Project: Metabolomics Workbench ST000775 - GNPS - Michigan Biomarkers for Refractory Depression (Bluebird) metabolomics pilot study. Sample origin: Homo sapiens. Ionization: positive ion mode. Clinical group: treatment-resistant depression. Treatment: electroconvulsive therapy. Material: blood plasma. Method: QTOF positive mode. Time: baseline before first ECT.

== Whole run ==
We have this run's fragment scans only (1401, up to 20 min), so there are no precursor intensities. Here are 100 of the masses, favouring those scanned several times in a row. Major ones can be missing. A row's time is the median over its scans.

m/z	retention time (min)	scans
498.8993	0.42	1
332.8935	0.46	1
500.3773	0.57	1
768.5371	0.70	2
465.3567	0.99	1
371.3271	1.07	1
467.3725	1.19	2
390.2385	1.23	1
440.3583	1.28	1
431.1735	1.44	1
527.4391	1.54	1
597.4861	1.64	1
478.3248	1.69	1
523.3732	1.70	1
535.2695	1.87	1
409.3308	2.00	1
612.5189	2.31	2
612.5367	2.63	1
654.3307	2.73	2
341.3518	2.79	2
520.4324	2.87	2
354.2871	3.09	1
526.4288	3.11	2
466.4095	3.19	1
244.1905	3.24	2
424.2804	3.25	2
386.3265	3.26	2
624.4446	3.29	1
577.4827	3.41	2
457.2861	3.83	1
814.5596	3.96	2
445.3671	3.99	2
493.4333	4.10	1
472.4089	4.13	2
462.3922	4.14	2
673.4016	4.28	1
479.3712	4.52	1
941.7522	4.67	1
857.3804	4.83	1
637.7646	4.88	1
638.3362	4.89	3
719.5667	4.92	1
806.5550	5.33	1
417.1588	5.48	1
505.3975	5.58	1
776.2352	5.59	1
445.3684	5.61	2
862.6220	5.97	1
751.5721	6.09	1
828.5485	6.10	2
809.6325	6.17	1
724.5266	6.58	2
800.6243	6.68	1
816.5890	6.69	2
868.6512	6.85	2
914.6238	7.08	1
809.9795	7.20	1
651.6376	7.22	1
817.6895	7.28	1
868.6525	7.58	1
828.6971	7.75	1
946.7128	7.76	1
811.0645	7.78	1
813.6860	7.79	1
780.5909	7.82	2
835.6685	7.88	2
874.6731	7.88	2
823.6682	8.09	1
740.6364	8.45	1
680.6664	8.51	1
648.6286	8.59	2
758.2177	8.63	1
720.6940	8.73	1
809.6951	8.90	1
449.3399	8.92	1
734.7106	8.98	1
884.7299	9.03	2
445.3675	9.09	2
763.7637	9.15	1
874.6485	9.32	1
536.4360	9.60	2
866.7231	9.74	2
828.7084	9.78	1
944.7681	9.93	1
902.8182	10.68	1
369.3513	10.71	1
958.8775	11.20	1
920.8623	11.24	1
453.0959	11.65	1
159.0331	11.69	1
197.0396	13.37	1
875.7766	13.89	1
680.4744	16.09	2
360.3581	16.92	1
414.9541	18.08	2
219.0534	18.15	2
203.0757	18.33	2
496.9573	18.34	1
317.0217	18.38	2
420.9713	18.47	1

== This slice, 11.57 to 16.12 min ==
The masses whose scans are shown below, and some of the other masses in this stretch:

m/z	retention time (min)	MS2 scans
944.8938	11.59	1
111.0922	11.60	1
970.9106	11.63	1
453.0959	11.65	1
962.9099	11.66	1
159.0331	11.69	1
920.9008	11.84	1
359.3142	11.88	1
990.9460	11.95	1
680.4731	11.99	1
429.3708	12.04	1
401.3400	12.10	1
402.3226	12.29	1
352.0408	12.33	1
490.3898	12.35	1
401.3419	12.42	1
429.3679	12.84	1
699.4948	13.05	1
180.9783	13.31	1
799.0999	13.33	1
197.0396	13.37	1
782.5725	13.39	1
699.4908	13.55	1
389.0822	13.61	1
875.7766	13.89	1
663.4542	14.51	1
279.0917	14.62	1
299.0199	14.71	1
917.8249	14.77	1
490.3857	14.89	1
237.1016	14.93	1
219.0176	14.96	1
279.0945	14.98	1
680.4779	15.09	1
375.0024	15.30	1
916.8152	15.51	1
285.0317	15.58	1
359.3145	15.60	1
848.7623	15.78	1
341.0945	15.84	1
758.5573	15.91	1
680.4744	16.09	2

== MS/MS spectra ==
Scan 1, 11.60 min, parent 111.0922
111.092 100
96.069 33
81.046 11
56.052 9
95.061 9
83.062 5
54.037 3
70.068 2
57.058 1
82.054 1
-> Ion formula C6H11N2+; adduct and structure open. Estimated probability 1.00. Class: Azoles.
Fragment ions: 81.046: C4H5N2+ (loss of C2H6) | 83.062: C4H7N2+ (loss of C2H4) | 95.061: C5H7N2+ (loss of CH4) | 111.092: precursor

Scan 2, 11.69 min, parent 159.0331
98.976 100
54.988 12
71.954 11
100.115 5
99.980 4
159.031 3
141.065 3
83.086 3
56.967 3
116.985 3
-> Reads as inorganic or metal-containing ion. Estimated probability 0.80.

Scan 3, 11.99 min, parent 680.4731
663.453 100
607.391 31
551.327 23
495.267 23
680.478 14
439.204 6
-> [M+NH4]+ of C42H63O4P; probably Tris(2,4-di-tert-butylphenyl)phosphate, CC(C)(C)c1ccc(OP(=O)(Oc2ccc(C(C)(C)C)cc2C(C)(C)C)Oc2ccc(C(C)(C)C)cc2C(C)(C)C)c(C(C)(C)C)c1 or a near isomer. Estimated probability 0.78. Class: Organic phosphoric acids and derivatives.
Fragment ions: 439.204: C26H32O4P+ | 495.267: C30H40O4P+ (loss of C12H27N) | 551.327: C34H48O4P+ (loss of C8H19N) | 607.391: C38H56O4P+ (loss of C4H11N) | 663.453: C42H64O4P+ (loss of NH3) | 680.478: precursor
Chance of each structure for C42H63O4P [M+NH4]+: Tris(2,4-di-tert-butylphenyl)phosphate, CC(C)(C)c1ccc(OP(=O)(Oc2ccc(C(C)(C)C)cc2C(C)(C)C)Oc2ccc(C(C)(C)C)cc2C(C)(C)C)c(C(C)(C)C)c1, p=36% | tris(3,5-ditert-butylphenyl) phosphate, CC(C)(C)c1cc(OP(=O)(Oc2cc(C(C)(C)C)cc(C(C)(C)C)c2)Oc2cc(C(C)(C)C)cc(C(C)(C)C)c2)cc(C(C)(C)C)c1, p=4% | none of these, p=60%

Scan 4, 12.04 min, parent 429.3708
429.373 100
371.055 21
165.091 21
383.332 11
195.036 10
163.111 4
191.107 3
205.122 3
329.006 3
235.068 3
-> Ion C29H49O2+, likely [M+H]+ of C29H48O2; structure open.

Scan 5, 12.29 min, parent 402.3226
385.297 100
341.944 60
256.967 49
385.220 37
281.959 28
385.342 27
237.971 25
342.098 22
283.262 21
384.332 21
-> Losses from the precursor: NH3 to 385.297. No formula scored well. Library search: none.

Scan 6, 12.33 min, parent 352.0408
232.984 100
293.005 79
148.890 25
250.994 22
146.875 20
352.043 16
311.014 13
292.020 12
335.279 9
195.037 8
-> Losses from the precursor: C2H4O2 to 292.020. Ranked ion formulas (unconfirmed): C16H15ClNO4S+, score 0.09. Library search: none.

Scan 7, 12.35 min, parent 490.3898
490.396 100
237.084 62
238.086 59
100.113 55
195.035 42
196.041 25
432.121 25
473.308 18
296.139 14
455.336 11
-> Fragments with one fitting formula: 100.113 C6H14N+. No formula scored well. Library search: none.

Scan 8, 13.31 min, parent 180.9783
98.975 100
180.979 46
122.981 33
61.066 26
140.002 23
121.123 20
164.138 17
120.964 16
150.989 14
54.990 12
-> Reads as inorganic or metal-containing ion. Estimated probability 0.80.

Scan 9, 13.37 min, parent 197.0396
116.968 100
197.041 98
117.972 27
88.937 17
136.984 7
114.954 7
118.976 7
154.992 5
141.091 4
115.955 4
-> Reads as inorganic or metal-containing ion. Estimated probability 0.80.

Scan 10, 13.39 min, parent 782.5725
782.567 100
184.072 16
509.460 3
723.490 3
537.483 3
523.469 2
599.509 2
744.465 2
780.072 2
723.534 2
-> Best ion formula, uncertain: C42H82NNaO8P+. This spectrum alone may not be enough to confirm it. Estimated probability 0.56.
Fragment ions: 509.460: C32H61O4+ | 599.509: C39H67O4+ | 782.567: precursor

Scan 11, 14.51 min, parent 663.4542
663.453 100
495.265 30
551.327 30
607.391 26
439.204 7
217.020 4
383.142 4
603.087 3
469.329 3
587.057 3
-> [M+H]+ of C42H63O4P; probably Tris(2,4-di-tert-butylphenyl)phosphate, CC(C)(C)c1ccc(OP(=O)(Oc2ccc(C(C)(C)C)cc2C(C)(C)C)Oc2ccc(C(C)(C)C)cc2C(C)(C)C)c(C(C)(C)C)c1 or a near isomer. Estimated probability 0.72. Class: Organic phosphoric acids and derivatives.
Fragment ions: 383.142: C22H24O4P+ | 439.204: C26H32O4P+ | 495.265: C30H40O4P+ (loss of C12H24) | 551.327: C34H48O4P+ (loss of C8H16) | 607.391: C38H56O4P+ (loss of C4H8) | 663.453: precursor
Chance of each structure for C42H63O4P [M+H]+: Tris(2,4-di-tert-butylphenyl)phosphate, CC(C)(C)c1ccc(OP(=O)(Oc2ccc(C(C)(C)C)cc2C(C)(C)C)Oc2ccc(C(C)(C)C)cc2C(C)(C)C)c(C(C)(C)C)c1, p=38% | tris(3,5-ditert-butylphenyl) phosphate, CC(C)(C)c1cc(OP(=O)(Oc2cc(C(C)(C)C)cc(C(C)(C)C)c2)Oc2cc(C(C)(C)C)cc(C(C)(C)C)c2)cc(C(C)(C)C)c1, p=4% | none of these, p=58%

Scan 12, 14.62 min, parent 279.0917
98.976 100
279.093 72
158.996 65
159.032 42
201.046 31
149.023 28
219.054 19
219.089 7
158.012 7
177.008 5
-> Reads as metal adduct ion. Estimated probability 0.56.

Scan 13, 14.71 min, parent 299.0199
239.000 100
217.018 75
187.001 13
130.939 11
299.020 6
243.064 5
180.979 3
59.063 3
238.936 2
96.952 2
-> Losses from the precursor: C2H4O2 to 239.000. Ranked ion formulas (unconfirmed): C10H12NaO7S+, score 0.31. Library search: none.

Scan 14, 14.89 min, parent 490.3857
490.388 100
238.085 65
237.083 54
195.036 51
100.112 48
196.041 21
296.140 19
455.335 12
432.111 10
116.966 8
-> Fragments with one fitting formula: 100.112 C6H14N+. No formula scored well. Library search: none.

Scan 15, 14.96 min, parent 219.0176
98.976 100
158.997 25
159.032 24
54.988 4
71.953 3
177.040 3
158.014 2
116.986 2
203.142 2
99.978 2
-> Reads as metal adduct ion. Estimated probability 0.66.

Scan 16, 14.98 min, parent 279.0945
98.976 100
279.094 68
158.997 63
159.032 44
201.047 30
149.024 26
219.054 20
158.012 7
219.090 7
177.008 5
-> Ion formula C18H16OP+; adduct and structure open. Much of the strong signal is not assigned to this ion.

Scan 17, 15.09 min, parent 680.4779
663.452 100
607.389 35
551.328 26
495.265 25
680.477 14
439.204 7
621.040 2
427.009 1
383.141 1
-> [M+NH4]+ of C42H63O4P; probably Tris(2,4-di-tert-butylphenyl)phosphate, CC(C)(C)c1ccc(OP(=O)(Oc2ccc(C(C)(C)C)cc2C(C)(C)C)Oc2ccc(C(C)(C)C)cc2C(C)(C)C)c(C(C)(C)C)c1 or a near isomer. Estimated probability 0.78.
Fragment ions: 439.204: C26H32O4P+ | 495.265: C30H40O4P+ (loss of C12H27N) | 551.328: C34H48O4P+ (loss of C8H19N) | 607.389: C38H56O4P+ (loss of C4H11N) | 663.452: C42H64O4P+ (loss of NH3) | 680.477: precursor
Chance of each structure for C42H63O4P [M+NH4]+: Tris(2,4-di-tert-butylphenyl)phosphate, CC(C)(C)c1ccc(OP(=O)(Oc2ccc(C(C)(C)C)cc2C(C)(C)C)Oc2ccc(C(C)(C)C)cc2C(C)(C)C)c(C(C)(C)C)c1, p=36% | tris(3,5-ditert-butylphenyl) phosphate, CC(C)(C)c1cc(OP(=O)(Oc2cc(C(C)(C)C)cc(C(C)(C)C)c2)Oc2cc(C(C)(C)C)cc(C(C)(C)C)c2)cc(C(C)(C)C)c1, p=4% | none of these, p=60%

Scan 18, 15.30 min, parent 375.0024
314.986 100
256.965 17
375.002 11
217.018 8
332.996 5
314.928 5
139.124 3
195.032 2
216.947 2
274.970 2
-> Reads as inorganic or metal-containing ion. Estimated probability 0.80.

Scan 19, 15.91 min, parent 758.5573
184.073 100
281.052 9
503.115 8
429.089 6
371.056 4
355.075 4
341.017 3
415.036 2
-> Ranked ion formulas (unconfirmed): C45H76NO8+, score 0.09. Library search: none.

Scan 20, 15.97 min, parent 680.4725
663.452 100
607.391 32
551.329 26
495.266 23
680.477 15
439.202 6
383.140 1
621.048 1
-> Ranked ion formulas (unconfirmed): C35H70NO9S+, score 0.16. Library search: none.

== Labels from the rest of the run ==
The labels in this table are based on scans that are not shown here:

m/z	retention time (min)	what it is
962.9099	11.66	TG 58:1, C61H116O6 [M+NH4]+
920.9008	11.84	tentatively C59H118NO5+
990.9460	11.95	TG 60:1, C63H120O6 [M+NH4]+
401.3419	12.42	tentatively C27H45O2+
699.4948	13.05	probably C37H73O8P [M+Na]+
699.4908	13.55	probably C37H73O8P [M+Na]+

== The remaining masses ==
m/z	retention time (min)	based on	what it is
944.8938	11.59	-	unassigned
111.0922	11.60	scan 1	C6H11N2+
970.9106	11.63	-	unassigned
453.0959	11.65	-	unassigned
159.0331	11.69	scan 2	probably an inorganic or metal-containing ion
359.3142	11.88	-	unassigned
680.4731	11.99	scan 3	likely Tris(2,4-di-tert-butylphenyl)phosphate or an isomer, C42H63O4P [M+NH4]+, usually a lab contaminant
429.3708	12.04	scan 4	probably C29H48O2 [M+H]+
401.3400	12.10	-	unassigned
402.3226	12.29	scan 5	unassigned
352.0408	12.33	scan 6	unassigned
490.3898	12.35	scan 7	unassigned
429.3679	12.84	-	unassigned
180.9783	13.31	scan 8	probably an inorganic or metal-containing ion
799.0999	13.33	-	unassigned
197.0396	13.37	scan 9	probably an inorganic or metal-containing ion
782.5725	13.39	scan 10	tentatively C42H82NNaO8P+
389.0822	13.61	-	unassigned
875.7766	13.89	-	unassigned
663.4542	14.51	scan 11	likely Tris(2,4-di-tert-butylphenyl)phosphate or an isomer, C42H63O4P [M+H]+, usually a lab contaminant
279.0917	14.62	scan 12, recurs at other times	probably a metal adduct ion (perhaps background, or a peak's tail)
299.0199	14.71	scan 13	unassigned
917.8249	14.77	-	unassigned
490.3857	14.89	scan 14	unassigned
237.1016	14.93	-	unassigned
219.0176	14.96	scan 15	probably a metal adduct ion
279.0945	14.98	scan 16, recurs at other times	probably C18H16OP+ (the spectrum may be mixed) (perhaps background, or a peak's tail)
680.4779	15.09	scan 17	likely Tris(2,4-di-tert-butylphenyl)phosphate or an isomer, C42H63O4P [M+NH4]+, usually a lab contaminant
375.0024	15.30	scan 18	probably an inorganic or metal-containing ion
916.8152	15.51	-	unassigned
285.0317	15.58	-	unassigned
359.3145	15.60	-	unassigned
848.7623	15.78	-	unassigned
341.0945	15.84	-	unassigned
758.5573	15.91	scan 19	unassigned
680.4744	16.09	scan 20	unassigned